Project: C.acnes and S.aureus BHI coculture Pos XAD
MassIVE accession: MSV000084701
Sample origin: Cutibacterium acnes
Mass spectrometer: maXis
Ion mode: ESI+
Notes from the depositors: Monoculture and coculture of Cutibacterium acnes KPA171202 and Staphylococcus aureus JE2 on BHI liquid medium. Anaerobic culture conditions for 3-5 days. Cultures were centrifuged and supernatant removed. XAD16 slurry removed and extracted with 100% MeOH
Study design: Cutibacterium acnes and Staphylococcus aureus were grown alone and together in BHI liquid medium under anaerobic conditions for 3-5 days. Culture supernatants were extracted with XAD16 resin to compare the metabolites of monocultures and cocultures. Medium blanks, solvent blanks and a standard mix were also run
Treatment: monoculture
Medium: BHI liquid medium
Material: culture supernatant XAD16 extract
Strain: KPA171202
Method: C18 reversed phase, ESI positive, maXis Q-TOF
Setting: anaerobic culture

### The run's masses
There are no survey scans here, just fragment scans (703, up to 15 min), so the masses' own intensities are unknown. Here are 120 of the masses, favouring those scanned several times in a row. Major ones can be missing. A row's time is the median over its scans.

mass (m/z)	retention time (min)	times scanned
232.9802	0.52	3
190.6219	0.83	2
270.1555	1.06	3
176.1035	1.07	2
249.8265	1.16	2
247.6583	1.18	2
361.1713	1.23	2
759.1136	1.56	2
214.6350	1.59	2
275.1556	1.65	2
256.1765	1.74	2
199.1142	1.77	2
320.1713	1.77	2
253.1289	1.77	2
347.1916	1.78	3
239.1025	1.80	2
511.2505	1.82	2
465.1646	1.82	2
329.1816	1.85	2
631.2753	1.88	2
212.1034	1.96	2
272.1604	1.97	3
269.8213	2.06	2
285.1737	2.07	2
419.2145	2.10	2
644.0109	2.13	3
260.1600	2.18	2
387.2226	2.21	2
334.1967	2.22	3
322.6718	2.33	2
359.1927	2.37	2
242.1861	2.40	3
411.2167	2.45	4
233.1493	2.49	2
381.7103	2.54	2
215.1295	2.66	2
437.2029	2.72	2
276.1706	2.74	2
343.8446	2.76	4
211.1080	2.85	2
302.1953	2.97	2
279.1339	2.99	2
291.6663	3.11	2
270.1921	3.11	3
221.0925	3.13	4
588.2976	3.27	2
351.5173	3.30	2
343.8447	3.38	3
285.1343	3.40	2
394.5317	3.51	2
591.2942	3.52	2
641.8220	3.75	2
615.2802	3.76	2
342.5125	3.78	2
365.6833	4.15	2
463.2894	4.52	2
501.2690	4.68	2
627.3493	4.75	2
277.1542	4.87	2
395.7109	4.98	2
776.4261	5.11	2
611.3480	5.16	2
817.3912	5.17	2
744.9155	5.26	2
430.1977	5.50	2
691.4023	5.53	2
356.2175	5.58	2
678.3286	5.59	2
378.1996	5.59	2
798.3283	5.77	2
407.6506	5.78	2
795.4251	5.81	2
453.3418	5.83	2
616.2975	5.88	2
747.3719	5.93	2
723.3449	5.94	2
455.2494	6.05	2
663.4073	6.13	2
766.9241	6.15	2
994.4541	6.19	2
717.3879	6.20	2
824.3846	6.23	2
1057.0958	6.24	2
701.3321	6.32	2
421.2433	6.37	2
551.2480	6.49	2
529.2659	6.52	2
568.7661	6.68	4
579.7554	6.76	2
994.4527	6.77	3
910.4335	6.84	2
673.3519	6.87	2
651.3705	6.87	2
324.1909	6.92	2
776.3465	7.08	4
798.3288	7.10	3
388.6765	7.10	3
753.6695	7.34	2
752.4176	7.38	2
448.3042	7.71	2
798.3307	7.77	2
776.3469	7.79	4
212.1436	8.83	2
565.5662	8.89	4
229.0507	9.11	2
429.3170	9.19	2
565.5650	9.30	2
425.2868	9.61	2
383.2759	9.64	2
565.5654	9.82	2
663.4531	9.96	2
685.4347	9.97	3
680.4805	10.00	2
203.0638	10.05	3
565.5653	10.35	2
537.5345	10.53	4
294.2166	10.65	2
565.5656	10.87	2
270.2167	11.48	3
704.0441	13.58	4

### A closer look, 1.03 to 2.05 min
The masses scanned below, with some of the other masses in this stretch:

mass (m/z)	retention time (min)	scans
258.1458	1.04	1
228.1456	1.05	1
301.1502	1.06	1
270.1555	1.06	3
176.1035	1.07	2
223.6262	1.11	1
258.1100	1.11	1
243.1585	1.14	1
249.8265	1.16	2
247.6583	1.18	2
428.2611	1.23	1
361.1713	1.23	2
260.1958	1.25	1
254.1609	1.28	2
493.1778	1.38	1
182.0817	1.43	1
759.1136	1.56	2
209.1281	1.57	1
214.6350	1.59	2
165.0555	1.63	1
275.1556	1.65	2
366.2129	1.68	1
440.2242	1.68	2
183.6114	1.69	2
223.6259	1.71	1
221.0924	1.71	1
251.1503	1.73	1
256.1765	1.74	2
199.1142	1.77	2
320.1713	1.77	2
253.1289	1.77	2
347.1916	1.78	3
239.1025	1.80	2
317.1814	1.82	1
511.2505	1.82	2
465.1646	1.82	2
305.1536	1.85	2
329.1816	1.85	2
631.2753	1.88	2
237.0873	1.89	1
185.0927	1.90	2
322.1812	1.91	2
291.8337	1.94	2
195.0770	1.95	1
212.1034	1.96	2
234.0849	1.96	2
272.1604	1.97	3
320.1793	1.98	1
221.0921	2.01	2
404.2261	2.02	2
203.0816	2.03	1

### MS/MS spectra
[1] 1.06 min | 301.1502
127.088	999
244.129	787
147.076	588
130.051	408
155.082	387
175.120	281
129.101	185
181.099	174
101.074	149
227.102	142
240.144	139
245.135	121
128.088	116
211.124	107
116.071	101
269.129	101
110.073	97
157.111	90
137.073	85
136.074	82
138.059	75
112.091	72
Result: C12H21N4O5+; most likely C12H20N4O5 as [M+H]+. No structure assigned. Likely class: Polypeptides.
Chance of each structure for C12H20N4O5 [M+H]+:
- 49% Gly-Pro-Gln, NCC(=O)N1CCCC1C(=O)NC(CCC(N)=O)C(=O)O
- 51% not listed
Peaks:
- 116.071 C5H10NO2+
- 129.101 C6H13N2O+
- 130.051 C8H6N2+•
- 136.074 C8H10NO+
- 147.076 C5H11N2O3+
- 155.082 C7H11N2O2+
- 227.102 C10H15N2O4+ (loss of C2H6N2O)
- 244.129 C10H18N3O4+ (loss of C2H3NO)

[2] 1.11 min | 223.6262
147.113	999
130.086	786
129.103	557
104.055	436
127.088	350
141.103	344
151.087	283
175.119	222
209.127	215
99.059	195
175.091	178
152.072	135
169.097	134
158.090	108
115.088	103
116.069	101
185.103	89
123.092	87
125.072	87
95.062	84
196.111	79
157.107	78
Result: No confident formula. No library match.

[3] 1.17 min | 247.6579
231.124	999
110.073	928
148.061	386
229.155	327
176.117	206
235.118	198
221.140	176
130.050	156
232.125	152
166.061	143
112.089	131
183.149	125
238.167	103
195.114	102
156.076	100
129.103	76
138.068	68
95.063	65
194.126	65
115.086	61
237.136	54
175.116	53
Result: No confident formula. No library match.

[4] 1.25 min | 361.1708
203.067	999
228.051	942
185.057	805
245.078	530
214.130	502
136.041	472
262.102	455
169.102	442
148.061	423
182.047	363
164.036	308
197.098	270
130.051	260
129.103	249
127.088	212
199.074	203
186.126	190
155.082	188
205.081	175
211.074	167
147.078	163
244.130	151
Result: Ion formula probably C14H25N4O7+.
Peaks:
- 129.103 C6H13N2O+
- 130.051 C8H6N2+•
- 147.078 C8H9N3+•
- 182.047 C11H6N2O+•
- 185.057 C10H7N3O+•
- 186.126 C13H16N+
- 205.081 C7H13N2O5+
- 211.074 C12H9N3O+•
- 228.051 C12H8N2O3+•
- 245.078 C12H11N3O3+•
- 262.102 C9H16N3O6+ (loss of C5H9NO)

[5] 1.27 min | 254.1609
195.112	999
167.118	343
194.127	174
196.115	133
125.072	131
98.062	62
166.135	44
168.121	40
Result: [M+H]+ of C11H19N5O2; a weak lead is Verpacamide A, NC(N)=NCCCC1NC(=O)C2CCCN2C1=O or something close to it. Likely class: Carboxylic acids and derivatives. This scan alone may not settle the call.
Peaks:
- 194.127 C10H16N3O+ (loss of CH4N2O)
- 195.112 C10H15N2O2+ (loss of CH5N3)

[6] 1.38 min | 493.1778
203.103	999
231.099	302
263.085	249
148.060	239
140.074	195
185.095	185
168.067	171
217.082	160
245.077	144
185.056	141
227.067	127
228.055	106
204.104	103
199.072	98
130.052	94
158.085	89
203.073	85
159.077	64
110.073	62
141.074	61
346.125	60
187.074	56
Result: C18H29N4O12+; most likely C18H28N4O12 as [M+H]+. No structure assigned. Likely class: Polypeptides.
Chance of each structure for C18H28N4O12 [M+H]+:
- 12% CC(O)C(N)C(=O)NC(CCC(=O)O)C(=O)NC(CC(=O)O)C(=O)NC(CCC(=O)O)C(=O)O (in silico)
- 88% not listed
Peaks:
- 148.060 C5H10NO4+
- 168.067 C11H8N2+•
- 185.095 C13H13O+
- 187.074 C12H11O2+
- 203.103 C8H15N2O4+
- 217.082 C8H13N2O5+
- 227.067 C9H11N2O5+
- 231.099 C12H13N3O2+•
- 245.077 C9H13N2O6+
- 263.085 C9H15N2O7+

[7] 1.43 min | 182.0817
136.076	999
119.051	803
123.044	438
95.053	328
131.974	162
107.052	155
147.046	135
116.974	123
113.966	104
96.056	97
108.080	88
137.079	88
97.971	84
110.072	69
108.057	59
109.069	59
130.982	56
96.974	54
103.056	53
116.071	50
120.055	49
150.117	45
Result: Mass differences fit CH2O2 to 136.076. By mass alone: 123.044 C7H7O2+, 116.071 C5H10NO2+, 108.080 C7H10N+. No confident formula. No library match.

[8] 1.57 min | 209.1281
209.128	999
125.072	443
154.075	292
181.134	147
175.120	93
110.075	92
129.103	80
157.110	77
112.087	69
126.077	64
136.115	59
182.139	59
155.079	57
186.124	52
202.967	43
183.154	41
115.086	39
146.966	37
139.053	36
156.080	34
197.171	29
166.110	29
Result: Ion formula probably C11H17N2O2+.

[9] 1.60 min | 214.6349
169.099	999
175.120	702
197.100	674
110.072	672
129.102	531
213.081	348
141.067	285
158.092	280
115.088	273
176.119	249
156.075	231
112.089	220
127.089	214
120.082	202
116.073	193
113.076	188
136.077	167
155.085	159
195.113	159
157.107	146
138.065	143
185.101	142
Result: No confident formula. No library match.

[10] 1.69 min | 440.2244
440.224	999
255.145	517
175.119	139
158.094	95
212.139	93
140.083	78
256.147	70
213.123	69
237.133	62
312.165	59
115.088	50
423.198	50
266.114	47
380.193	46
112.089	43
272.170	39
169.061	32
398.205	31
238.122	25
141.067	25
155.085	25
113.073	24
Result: C18H30N7O6+; most likely C18H29N7O6 as [M+H]+. No structure assigned. Likely class: Polypeptides.
Chance of each structure for C18H29N7O6 [M+H]+:
- 16% N=C(N)NCCCC(NC(=O)C1CCCN1C(=O)CNC(=O)C1CCC(=O)N1)C(=O)O (in silico)
- 84% not listed
Peaks:
- 155.085 C12H11+
- 175.119 C6H15N4O2+
- 212.139 C10H18N3O2+
- 213.123 C10H17N2O3+
- 255.145 C11H19N4O3+
- 272.170 C11H22N5O3+
- 312.165 C13H22N5O4+
- 380.193 C17H26N5O5+ (loss of CH4N2O)
- 423.198 C18H27N6O6+ (loss of NH3)
- 440.224 C18H30N7O6+ precursor

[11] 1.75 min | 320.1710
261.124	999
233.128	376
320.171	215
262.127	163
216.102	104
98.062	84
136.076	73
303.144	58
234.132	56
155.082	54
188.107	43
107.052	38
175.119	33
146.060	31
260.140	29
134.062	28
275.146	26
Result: [M+H]+ of C15H21N5O3; a weak lead is N=C(N)NCCCC1NC(=O)C(Cc2ccc(O)cc2)NC1=O or something close to it.
Peaks:
- 136.076 C8H10NO+
- 188.107 C12H14NO+
- 216.102 C13H14NO2+
- 233.128 C13H17N2O2+ (loss of C2H5N3O)
- 261.124 C14H17N2O3+ (loss of CH5N3)
- 303.144 C15H19N4O3+ (loss of NH3)
- 320.171 C15H22N5O3+ precursor

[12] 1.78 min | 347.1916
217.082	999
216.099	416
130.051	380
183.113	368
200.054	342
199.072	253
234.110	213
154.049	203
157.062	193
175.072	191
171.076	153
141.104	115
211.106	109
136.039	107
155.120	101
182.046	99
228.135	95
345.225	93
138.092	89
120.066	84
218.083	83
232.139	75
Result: C14H27N4O6+; most likely C14H26N4O6 as [M+H]+. No structure assigned. Likely class: Polypeptides.
Chance of each structure for C14H26N4O6 [M+H]+:
- 10% Ile-Asn-Thr, CCC(C)C(N)C(=O)NC(CC(N)=O)C(=O)NC(C(=O)O)C(C)O
- 8% Leu-Asn-Thr, CC(C)CC(N)C(=O)NC(CC(N)=O)C(=O)NC(C(=O)O)C(C)O
- 82% not listed
Peaks:
- 120.066 C4H10NO3+
- 130.051 C8H6N2+•
- 136.039 C7H6NO2+
- 138.092 C8H12NO+
- 154.049 C7H8NO3+
- 157.062 C9H7N3+•
- 171.076 C7H11N2O3+
- 175.072 C6H11N2O4+
- 183.113 C9H15N2O2+
- 199.072 C8H11N2O4+
- 200.054 C8H10NO5+
- 211.106 C10H15N2O3+
- 217.082 C8H13N2O5+

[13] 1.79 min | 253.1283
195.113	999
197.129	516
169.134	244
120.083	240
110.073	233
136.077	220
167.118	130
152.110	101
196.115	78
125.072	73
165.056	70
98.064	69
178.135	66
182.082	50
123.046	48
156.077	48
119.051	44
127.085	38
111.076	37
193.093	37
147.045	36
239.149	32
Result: By mass alone: 169.134 C9H17N2O+, 167.118 C9H15N2O+. No confident formula. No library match.

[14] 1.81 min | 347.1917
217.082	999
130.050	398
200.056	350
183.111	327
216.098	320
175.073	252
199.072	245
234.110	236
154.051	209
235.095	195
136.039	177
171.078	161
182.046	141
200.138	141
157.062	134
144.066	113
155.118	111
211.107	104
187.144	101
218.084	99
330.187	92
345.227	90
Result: C14H27N4O6+; most likely C14H26N4O6 as [M+H]+. No structure assigned. Likely class: Polypeptides.
Chance of each structure for C14H26N4O6 [M+H]+:
- 10% Ile-Asn-Thr, CCC(C)C(N)C(=O)NC(CC(N)=O)C(=O)NC(C(=O)O)C(C)O
- 8% Leu-Asn-Thr, CC(C)CC(N)C(=O)NC(CC(N)=O)C(=O)NC(C(=O)O)C(C)O
- 82% not listed
Peaks:
- 130.050 C5H8NO3+
- 136.039 C7H6NO2+
- 154.051 C10H6N2+•
- 155.118 C8H15N2O+
- 157.062 C9H7N3+•
- 171.078 C10H9N3+•
- 175.073 C9H9N3O+•
- 182.046 C11H6N2O+•
- 187.144 C9H19N2O2+
- 199.072 C11H9N3O+•
- 200.056 C8H10NO5+
- 200.138 C9H18N3O2+
- 211.107 C10H15N2O3+
- 217.082 C8H13N2O5+

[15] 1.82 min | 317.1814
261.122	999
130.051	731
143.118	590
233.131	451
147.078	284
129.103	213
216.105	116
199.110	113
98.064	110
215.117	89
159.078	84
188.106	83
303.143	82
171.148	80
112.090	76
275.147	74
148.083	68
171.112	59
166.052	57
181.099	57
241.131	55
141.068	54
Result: C13H25N4O5+; most likely C13H24N4O5 as [M+H]+. No structure assigned.

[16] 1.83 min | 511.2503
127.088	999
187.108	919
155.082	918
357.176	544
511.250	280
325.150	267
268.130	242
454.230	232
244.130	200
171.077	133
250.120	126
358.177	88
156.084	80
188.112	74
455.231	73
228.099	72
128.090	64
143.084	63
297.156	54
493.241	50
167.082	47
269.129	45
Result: The ion is C22H35N6O8+. Likely class: Polypeptides.
Peaks:
- 167.082 C8H11N2O2+
- 187.108 C8H15N2O3+
- 269.129 C16H17N2O2+
- 325.150 C14H21N4O5+
- 357.176 C15H25N4O6+
- 454.230 C20H32N5O7+ (loss of C2H3NO)
- 493.241 C22H33N6O7+ (loss of H2O)
- 511.250 C22H35N6O8+ precursor

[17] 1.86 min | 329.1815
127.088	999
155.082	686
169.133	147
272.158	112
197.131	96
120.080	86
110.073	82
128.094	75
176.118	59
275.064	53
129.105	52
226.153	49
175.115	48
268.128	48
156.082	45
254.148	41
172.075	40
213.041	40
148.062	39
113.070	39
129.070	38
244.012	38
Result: Ion formula probably C14H25N4O5+. This scan alone may not settle the call.

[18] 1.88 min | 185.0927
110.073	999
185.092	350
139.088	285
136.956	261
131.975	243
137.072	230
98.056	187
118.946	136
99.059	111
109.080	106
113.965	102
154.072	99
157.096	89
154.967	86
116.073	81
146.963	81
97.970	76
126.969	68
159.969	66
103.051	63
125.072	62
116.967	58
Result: Ion formula probably C8H13N2O3+. This scan alone may not settle the call.

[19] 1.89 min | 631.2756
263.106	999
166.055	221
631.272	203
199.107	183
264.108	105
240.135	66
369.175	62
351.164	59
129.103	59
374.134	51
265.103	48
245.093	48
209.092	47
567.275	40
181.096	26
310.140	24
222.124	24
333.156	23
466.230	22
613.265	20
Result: C26H43N6O10S+; most likely C26H42N6O10S as [M+H]+. No structure assigned. Likely class: Polypeptides.
Chance of each structure for C26H42N6O10S [M+H]+:
- 23% CS(=O)CCC(NC(=O)C1CCCN1C(=O)C(CCC(=O)O)NC(=O)C(CCCCN)NC(=O)C1CCC(=O)N1)C(=O)O (in silico)
- 77% not listed
Peaks:
- 129.103 C6H13N2O+
- 166.055 C8H10N2S+•
- 199.107 C9H15N2O3+
- 209.092 C10H13N2O3+
- 631.272 C26H43N6O10S+ precursor

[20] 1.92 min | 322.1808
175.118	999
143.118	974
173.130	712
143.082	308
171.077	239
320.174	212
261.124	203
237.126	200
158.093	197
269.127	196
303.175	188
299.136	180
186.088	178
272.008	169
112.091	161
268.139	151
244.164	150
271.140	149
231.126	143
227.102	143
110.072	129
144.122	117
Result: By mass alone: 143.118 C7H15N2O+. No confident formula. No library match.

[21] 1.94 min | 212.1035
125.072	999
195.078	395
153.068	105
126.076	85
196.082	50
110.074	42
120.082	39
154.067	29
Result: Ion formula probably C9H14N3O3+. The call may need more than this one scan.

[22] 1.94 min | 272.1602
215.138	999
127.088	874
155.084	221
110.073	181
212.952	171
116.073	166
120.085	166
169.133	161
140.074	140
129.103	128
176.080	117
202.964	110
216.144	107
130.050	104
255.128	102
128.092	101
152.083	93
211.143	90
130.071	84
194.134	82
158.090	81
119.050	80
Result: C12H22N3O4+; most likely C12H21N3O4 as [M+H]+. No structure assigned. Much of the strong signal is not assigned to this ion.

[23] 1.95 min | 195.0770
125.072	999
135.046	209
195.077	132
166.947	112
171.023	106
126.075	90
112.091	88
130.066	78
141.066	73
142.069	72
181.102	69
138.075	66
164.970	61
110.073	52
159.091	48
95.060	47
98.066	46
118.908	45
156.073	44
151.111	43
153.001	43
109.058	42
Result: Ion formula probably C9H11N2O3+. This scan alone may not settle the call.

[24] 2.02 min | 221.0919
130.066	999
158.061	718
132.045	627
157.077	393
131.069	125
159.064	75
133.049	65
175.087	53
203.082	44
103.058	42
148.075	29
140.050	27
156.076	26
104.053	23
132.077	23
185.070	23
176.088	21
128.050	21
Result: The ion is C11H13N2O3+. This scan alone may not settle the call.

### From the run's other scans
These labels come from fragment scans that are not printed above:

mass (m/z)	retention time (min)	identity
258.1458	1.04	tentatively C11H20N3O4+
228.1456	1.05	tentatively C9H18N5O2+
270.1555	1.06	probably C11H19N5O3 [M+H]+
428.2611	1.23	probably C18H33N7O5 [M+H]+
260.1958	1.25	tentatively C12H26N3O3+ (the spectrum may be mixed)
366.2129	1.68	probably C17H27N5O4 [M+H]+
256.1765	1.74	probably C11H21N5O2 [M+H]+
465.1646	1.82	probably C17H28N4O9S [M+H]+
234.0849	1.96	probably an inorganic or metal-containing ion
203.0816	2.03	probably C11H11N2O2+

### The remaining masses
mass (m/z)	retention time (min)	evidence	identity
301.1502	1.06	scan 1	probably C12H20N4O5 [M+H]+
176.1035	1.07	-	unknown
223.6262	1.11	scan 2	unknown
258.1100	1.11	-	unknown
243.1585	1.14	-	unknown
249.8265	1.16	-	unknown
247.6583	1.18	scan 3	unknown
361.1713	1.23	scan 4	tentatively C14H25N4O7+
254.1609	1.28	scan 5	tentatively Verpacamide A or an isomer, C11H19N5O2 [M+H]+
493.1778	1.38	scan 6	probably C18H28N4O12 [M+H]+
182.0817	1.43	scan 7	unknown
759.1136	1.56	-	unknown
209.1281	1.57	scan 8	tentatively C11H17N2O2+
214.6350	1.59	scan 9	unknown
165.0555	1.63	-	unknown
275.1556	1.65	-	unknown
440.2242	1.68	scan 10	probably C18H29N7O6 [M+H]+
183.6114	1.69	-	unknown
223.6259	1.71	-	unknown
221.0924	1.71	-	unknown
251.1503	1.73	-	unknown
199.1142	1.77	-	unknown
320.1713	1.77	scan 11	tentatively N=C(N)NCCCC1NC(=O)C(Cc2ccc(O)cc2)NC1=O or an isomer, C15H21N5O3 [M+H]+
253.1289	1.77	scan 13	unknown
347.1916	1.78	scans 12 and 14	probably C14H26N4O6 [M+H]+
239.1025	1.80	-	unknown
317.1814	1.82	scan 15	probably C13H24N4O5 [M+H]+
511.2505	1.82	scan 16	C22H35N6O8+
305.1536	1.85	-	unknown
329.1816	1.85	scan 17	tentatively C14H25N4O5+
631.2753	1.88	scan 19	probably C26H42N6O10S [M+H]+
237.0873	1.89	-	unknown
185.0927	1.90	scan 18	tentatively C8H13N2O3+
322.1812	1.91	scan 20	unknown
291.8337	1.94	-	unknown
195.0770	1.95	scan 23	tentatively C9H11N2O3+
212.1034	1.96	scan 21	tentatively C9H14N3O3+
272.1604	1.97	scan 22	probably C12H21N3O4 [M+H]+ (the spectrum may be mixed)
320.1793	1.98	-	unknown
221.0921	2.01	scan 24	probably C11H13N2O3+
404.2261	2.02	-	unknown